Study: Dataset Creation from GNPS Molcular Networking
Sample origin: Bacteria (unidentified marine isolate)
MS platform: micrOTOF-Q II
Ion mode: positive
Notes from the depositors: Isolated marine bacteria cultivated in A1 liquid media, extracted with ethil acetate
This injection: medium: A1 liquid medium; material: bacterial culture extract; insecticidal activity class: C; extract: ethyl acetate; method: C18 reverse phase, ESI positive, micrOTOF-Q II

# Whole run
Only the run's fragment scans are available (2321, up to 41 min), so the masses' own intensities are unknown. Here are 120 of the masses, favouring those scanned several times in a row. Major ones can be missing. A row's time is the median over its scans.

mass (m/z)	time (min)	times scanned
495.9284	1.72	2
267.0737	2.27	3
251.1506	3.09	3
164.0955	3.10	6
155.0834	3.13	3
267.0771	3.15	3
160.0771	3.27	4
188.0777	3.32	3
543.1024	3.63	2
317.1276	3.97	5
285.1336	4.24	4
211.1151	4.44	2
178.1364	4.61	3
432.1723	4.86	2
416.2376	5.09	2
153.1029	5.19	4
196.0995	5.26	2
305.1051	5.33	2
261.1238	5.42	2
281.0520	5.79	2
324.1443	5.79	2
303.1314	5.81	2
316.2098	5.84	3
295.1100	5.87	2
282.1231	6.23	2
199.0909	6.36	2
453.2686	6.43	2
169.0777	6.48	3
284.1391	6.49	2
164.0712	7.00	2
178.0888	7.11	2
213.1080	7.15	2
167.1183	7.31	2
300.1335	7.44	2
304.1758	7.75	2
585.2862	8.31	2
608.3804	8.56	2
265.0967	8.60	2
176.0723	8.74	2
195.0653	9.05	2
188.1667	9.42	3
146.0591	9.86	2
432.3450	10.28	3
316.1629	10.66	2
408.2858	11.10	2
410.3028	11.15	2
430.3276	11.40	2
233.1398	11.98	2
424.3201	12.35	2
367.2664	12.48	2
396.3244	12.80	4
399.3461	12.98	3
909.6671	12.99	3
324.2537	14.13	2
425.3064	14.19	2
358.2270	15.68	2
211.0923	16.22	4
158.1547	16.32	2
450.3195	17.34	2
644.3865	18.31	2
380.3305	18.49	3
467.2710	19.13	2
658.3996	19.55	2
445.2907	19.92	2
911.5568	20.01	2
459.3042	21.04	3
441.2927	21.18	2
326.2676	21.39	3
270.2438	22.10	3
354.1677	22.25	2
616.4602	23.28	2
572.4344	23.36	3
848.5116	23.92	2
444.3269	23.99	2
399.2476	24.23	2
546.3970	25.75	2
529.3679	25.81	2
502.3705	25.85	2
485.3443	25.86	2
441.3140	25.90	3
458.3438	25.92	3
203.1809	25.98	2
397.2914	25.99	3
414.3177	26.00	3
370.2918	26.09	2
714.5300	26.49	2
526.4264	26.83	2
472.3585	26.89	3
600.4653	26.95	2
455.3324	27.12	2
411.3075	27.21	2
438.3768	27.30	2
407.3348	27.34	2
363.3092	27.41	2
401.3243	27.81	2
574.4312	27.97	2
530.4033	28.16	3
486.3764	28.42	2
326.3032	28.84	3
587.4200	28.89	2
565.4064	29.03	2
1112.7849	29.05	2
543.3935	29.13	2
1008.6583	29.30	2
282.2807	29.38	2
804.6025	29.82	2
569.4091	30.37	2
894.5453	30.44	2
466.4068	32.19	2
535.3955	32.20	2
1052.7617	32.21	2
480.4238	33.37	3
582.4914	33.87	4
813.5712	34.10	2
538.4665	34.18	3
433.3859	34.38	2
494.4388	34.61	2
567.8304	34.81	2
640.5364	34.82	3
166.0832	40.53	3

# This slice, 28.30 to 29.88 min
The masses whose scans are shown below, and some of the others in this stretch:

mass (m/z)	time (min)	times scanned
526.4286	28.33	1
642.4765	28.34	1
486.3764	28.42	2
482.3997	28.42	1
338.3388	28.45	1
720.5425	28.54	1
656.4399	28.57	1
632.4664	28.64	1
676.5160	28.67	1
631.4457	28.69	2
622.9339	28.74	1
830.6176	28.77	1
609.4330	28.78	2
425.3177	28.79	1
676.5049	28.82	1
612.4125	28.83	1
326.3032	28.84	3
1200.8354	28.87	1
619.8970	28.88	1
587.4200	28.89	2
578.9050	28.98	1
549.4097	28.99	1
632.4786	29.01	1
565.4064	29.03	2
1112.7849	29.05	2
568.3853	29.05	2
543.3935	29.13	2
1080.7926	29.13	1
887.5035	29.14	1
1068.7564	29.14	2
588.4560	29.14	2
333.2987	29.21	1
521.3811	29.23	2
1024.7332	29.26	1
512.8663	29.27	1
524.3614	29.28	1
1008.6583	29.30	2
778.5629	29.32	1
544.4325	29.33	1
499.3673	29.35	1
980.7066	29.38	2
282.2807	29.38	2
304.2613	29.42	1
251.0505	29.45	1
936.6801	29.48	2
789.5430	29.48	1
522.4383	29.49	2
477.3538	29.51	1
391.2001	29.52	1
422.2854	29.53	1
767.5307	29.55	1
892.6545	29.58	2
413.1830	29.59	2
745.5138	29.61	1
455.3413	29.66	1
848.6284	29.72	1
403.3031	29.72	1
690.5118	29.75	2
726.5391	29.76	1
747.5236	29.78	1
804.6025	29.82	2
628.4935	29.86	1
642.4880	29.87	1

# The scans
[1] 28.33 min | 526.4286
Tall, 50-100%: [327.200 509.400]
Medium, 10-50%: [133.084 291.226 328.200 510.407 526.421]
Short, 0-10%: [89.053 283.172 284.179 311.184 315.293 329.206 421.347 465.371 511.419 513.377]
Losses from the precursor: NH3 to 509.400. Ion C27H60NO8+, likely [M+NH4]+ of C27H56O8; structure open. Likely class: Organooxygen compounds.
Possible structures for C27H56O8 [M+NH4]+ (probability): CCCCCCCCCCCC(C)OCCOCCOCCOCCOCCOCCOCCO (in silico) 9%; CCCCCCCC(CCCCC)OCCOCCOCCOCCOCCOCCOCCO 5%; CCCCCCCCC(CCCC)OCCOCCOCCOCCOCCOCCOCCO 3%; CCCCCCC(CCCCCC)OCCOCCOCCOCCOCCOCCOCCO (in silico) 3%; not listed 80%

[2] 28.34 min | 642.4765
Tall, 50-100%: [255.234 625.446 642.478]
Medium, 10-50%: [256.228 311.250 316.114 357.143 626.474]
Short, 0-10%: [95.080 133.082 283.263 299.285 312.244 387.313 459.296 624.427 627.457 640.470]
Losses from the precursor: NH3 to 625.446. The ion is C32H68NO11+. A better scan would help confirm this.

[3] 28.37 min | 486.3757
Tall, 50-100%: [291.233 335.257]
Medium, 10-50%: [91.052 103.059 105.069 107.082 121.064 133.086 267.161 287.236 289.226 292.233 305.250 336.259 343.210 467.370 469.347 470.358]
Losses from the precursor: NH3 to 469.347. Formula: undetermined. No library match.

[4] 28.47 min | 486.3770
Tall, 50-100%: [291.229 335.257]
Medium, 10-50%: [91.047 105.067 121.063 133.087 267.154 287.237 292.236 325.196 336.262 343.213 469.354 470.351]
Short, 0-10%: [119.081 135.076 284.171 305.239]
Formula: undetermined. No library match.

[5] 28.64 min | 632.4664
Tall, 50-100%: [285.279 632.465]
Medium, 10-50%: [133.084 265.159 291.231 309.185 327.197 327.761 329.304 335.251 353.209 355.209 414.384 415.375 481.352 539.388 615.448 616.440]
Ranked ion formulas (unconfirmed): C34H67NO7P+ 0.38. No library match.

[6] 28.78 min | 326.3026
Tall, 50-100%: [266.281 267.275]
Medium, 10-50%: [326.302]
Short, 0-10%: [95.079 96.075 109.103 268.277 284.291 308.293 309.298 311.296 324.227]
Losses from the precursor: C2H4O2 to 266.281. Ion C20H40NO2+, likely [M+H]+ of C20H39NO2; structure open.
Possible structures for C20H39NO2 [M+H]+ (probability): N-[(E,2S,3R)-3-hydroxyoctadec-4-en-2-yl]acetamide, CCCCCCCCCCCCCC=CC(O)C(C)NC(C)=O 37%; not listed 63%

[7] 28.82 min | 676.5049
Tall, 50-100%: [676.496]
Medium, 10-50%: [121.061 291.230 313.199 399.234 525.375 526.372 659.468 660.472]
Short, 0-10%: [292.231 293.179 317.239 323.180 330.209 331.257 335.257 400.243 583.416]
Tentative composition C36H70NO10+.

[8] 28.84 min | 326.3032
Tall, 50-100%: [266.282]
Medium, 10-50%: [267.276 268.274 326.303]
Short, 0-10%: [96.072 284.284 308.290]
Losses from the precursor: C2H4O2 to 266.282. Ion C20H40NO2+, likely [M+H]+ of C20H39NO2; structure open.
Possible structures for C20H39NO2 [M+H]+ (probability): N-[(E,2S,3R)-3-hydroxyoctadec-4-en-2-yl]acetamide, CCCCCCCCCCCCCC=CC(O)C(C)NC(C)=O 37%; not listed 63%

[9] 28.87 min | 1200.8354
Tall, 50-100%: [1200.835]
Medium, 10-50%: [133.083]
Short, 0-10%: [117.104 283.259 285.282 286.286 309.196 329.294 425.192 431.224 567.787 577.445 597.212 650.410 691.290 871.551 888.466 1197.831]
Tentative composition C62H110N11O12+.
Possible structures for C62H111N11O13 [M+H-H2O]+ (probability): Cyclosporin C, CC=CCC(C)C(O)C1C(=O)NC(C(C)O)C(=O)N(C)CC(=O)N(C)C(CC(C)C)C(=O)NC(C(C)C)C(=O)N(C)C(CC(C)C)C(=O)NC(C)C(=O)NC(C)C(=O)N(C)C(CC(C)C)C(=O)N(C)C(CC(C)C)C(=O)N(C)C(C(C)C)C(=O)N1C 25%; not listed 75%

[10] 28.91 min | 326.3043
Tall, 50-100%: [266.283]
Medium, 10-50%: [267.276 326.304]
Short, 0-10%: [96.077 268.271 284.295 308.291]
Losses from the precursor: C2H4O2 to 266.283. Ion C20H40NO2+, likely [M+H]+ of C20H39NO2; structure open.
Possible structures for C20H39NO2 [M+H]+ (probability): N-[(E,2S,3R)-3-hydroxyoctadec-4-en-2-yl]acetamide, CCCCCCCCCCCCCC=CC(O)C(C)NC(C)=O 37%; not listed 63%

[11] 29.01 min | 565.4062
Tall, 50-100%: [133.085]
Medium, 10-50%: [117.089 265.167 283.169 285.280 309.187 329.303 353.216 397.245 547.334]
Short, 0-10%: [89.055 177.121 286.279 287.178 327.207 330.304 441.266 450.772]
Tentative composition C33H57O7+.

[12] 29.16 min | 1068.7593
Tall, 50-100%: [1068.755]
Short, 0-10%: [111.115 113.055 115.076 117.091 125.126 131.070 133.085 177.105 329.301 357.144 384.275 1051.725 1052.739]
Losses from the precursor: NH3 to 1051.725. Small ions: 111.115 C8H15+. Formula: undetermined. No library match.

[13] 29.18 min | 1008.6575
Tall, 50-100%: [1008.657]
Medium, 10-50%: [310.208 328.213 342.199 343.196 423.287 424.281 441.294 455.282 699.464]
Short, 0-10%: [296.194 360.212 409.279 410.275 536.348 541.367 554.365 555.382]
Formula: undetermined. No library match.

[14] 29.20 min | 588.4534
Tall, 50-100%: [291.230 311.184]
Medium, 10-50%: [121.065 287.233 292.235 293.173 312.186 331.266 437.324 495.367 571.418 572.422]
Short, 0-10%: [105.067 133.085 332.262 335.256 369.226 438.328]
Ion C32H62NO8+, likely [M+NH4]+ of C32H58O8; structure open.

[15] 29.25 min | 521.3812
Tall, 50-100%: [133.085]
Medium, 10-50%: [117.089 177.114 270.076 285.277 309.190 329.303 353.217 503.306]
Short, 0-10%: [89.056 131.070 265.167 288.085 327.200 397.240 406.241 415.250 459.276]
Ranked ion formulas (unconfirmed): C26H53N2O8+ 0.10. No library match.

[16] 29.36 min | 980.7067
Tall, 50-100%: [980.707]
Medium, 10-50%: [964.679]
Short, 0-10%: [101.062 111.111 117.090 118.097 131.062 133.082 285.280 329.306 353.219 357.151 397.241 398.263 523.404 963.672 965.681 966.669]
Losses from the precursor: NH3 to 963.672. Small ions: 118.097 C4H12N3O+. Formula: undetermined. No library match.

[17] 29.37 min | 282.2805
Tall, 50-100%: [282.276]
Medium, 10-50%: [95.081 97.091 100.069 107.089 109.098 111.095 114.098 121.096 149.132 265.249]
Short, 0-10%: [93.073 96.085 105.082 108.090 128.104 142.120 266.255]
Tentative composition C18H36NO+. A better scan would help confirm this. Much of the strong signal is not assigned to this ion.

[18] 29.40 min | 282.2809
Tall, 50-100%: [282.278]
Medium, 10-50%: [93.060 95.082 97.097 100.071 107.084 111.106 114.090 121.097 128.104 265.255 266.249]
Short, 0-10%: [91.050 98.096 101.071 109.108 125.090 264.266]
Losses from the precursor: NH3 to 265.255. Tentative composition C18H36NO+. May be an in-source fragment.

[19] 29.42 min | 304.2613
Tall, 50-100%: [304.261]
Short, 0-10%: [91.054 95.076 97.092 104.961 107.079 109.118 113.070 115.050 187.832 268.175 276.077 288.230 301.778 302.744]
Tentative composition C18H35NNaO+. Another ion of the same compound would help confirm this.

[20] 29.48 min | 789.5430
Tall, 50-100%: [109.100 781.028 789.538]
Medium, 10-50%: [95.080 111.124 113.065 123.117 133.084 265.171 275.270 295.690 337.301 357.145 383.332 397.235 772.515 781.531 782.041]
Losses from the precursor: NH3 to 772.515. Small ions: 123.117 C9H15+. Formula: undetermined. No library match.

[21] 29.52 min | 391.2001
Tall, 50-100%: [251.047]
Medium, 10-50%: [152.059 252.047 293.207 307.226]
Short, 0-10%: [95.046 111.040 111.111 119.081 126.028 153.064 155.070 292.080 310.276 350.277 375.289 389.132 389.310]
Likely Isodecyl diphenyl phosphate, CC(C)CCCCCCCOP(=O)(Oc1ccccc1)Oc1ccccc1 or a close isomer (C22H31O4P, [M+H]+). Likely class: Organic phosphoric acids and derivatives.
Possible structures for C22H31O4P [M+H]+ (probability): Isodecyl diphenyl phosphate, CC(C)CCCCCCCOP(=O)(Oc1ccccc1)Oc1ccccc1 43%; 3,7-dimethyloctyl diphenyl phosphate, CC(C)CCCC(C)CCOP(=O)(Oc1ccccc1)Oc1ccccc1 8%; decyl diphenyl phosphate, CCCCCCCCCCOP(=O)(Oc1ccccc1)Oc1ccccc1 6%; not listed 43%

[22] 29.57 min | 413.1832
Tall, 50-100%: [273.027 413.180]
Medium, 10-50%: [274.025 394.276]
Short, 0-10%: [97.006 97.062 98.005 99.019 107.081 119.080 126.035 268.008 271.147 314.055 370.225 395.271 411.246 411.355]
Comes out with scan 21, and the two masses fit one molecule, C22H31O4P, as [M+H]+ there and [M+Na]+ here. [M+Na]+ of C22H31O4P; a weak lead is Isodecyl diphenyl phosphate, CC(C)CCCCCCCOP(=O)(Oc1ccccc1)Oc1ccccc1 or something close to it. Another ion of the same compound would help confirm this.

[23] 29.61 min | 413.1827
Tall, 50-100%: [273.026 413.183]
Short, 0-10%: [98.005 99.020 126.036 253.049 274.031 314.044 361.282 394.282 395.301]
Comes out with scan 21, and together they fit one molecule, C22H31O4P, as [M+H]+ there and [M+Na]+ here. That would make the ion C22H31NaO4P+.

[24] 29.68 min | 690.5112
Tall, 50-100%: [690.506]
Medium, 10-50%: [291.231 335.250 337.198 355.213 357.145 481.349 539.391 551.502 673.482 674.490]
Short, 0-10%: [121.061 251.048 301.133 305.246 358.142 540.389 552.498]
Losses from the precursor: NH3 to 673.482. Tentative composition C37H72NO10+.

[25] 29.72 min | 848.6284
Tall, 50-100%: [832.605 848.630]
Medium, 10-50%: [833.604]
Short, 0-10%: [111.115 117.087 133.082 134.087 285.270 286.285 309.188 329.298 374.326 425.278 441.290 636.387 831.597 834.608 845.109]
Losses from the precursor: NH3 to 831.597. Small ions: 111.115 C8H15+. Formula: undetermined. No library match.

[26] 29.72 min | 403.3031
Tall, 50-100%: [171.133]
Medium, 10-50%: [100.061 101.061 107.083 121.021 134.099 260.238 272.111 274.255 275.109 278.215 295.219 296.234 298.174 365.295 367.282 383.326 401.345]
Losses from the precursor: 2 H2O to 367.282. Formula: undetermined. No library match.

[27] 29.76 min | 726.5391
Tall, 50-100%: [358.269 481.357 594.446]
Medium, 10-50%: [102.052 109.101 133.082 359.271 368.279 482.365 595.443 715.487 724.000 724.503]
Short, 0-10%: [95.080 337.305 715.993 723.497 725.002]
Small ions: 109.101 C8H13+. Ranked ion formulas (unconfirmed): C44H72NO7+ 0.35. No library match.

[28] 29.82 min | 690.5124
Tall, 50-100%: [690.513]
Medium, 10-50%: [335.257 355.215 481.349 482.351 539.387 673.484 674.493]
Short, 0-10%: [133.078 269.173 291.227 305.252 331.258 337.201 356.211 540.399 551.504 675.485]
Losses from the precursor: NH3 to 673.484. Tentative composition C37H72NO10+.

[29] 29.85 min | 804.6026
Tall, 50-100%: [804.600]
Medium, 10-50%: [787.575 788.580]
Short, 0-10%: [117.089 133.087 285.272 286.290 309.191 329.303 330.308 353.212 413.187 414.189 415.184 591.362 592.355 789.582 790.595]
Losses from the precursor: NH3 to 787.575. The ion is C40H86NO14+. A better scan would help confirm this.

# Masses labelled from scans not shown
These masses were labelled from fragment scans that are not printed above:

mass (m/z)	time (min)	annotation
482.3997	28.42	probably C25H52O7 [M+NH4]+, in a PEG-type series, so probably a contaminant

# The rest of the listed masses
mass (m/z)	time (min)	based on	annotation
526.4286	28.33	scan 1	probably C27H56O8 [M+NH4]+, in a PEG-type series, so probably a contaminant
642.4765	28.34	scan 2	probably C32H68NO11+
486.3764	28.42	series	probably an ethoxylated polymer, one of a series with steps of C2H4O
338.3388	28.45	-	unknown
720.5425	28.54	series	probably an ethoxylated polymer, one of a series with steps of C2H4O
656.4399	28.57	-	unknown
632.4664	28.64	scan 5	unknown
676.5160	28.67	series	probably an ethoxylated polymer, one of a series with steps of C2H4O
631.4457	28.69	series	probably an ethoxylated polymer, one of a series with steps of C2H4O
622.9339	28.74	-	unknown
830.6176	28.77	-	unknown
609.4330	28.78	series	probably an ethoxylated polymer, one of a series with steps of C2H4O
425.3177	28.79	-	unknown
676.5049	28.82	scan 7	tentatively C36H70NO10+, in a PEG-type series, so probably a contaminant
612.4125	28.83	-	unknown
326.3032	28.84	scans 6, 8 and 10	probably C20H39NO2 [M+H]+
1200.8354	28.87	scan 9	tentatively C62H110N11O12+
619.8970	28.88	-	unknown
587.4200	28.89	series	probably an ethoxylated polymer, one of a series with steps of C2H4O
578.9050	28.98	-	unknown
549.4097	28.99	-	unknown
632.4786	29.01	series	probably an ethoxylated polymer, one of a series with steps of C2H4O
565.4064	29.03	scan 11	tentatively C33H57O7+, in a PEG-type series, so probably a contaminant
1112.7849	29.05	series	probably an ethoxylated polymer, one of a series with steps of C2H4O
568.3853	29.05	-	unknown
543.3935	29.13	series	probably an ethoxylated polymer, one of a series with steps of C2H4O
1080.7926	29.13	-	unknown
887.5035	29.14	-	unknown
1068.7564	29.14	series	probably an ethoxylated polymer, one of a series with steps of C2H4O
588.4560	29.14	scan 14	probably C32H58O8 [M+NH4]+, in a PEG-type series, so probably a contaminant
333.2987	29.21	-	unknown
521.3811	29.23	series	probably an ethoxylated polymer, one of a series with steps of C2H4O
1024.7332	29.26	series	probably an ethoxylated polymer, one of a series with steps of C2H4O
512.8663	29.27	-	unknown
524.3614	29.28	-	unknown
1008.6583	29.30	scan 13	unknown
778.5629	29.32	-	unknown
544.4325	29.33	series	probably an ethoxylated polymer, one of a series with steps of C2H4O
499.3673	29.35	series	probably an ethoxylated polymer, one of a series with steps of C2H4O
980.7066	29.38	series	probably an ethoxylated polymer, one of a series with steps of C2H4O
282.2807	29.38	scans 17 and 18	tentatively C18H36NO+ (the spectrum may be mixed)
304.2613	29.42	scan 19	tentatively C18H35NNaO+
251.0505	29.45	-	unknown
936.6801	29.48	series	probably an ethoxylated polymer, one of a series with steps of C2H4O
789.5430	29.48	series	probably an ethoxylated polymer, one of a series with steps of C2H4O
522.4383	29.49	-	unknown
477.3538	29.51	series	probably an ethoxylated polymer, one of a series with steps of C2H4O
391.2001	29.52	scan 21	likely Isodecyl diphenyl phosphate or an isomer, C22H31O4P [M+H]+, usually a lab contaminant
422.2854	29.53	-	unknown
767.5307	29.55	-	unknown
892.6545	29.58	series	probably an ethoxylated polymer, one of a series with steps of C2H4O
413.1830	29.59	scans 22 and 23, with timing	probably [M+Na]+ of the molecule that gives 391.2001 (likely Isodecyl diphenyl phosphate or an isomer), usually a lab contaminant
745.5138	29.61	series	probably an ethoxylated polymer, one of a series with steps of C2H4O
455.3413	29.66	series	probably an ethoxylated polymer, one of a series with steps of C2H4O
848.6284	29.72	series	probably an ethoxylated polymer, one of a series with steps of C2H4O
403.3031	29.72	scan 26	unknown
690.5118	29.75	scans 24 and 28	tentatively C37H72NO10+
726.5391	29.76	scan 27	unknown
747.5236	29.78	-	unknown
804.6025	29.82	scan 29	probably C40H86NO14+, in a PEG-type series, so probably a contaminant
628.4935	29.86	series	probably an ethoxylated polymer, one of a series with steps of C2H4O
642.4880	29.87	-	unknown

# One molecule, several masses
- At 29.52 min, 2 masses probably come from one molecule, likely Isodecyl diphenyl phosphate or an isomer (C22H31O4P), usually a lab contaminant: 391.2001 [M+H]+ and 413.1830 [M+Na]+.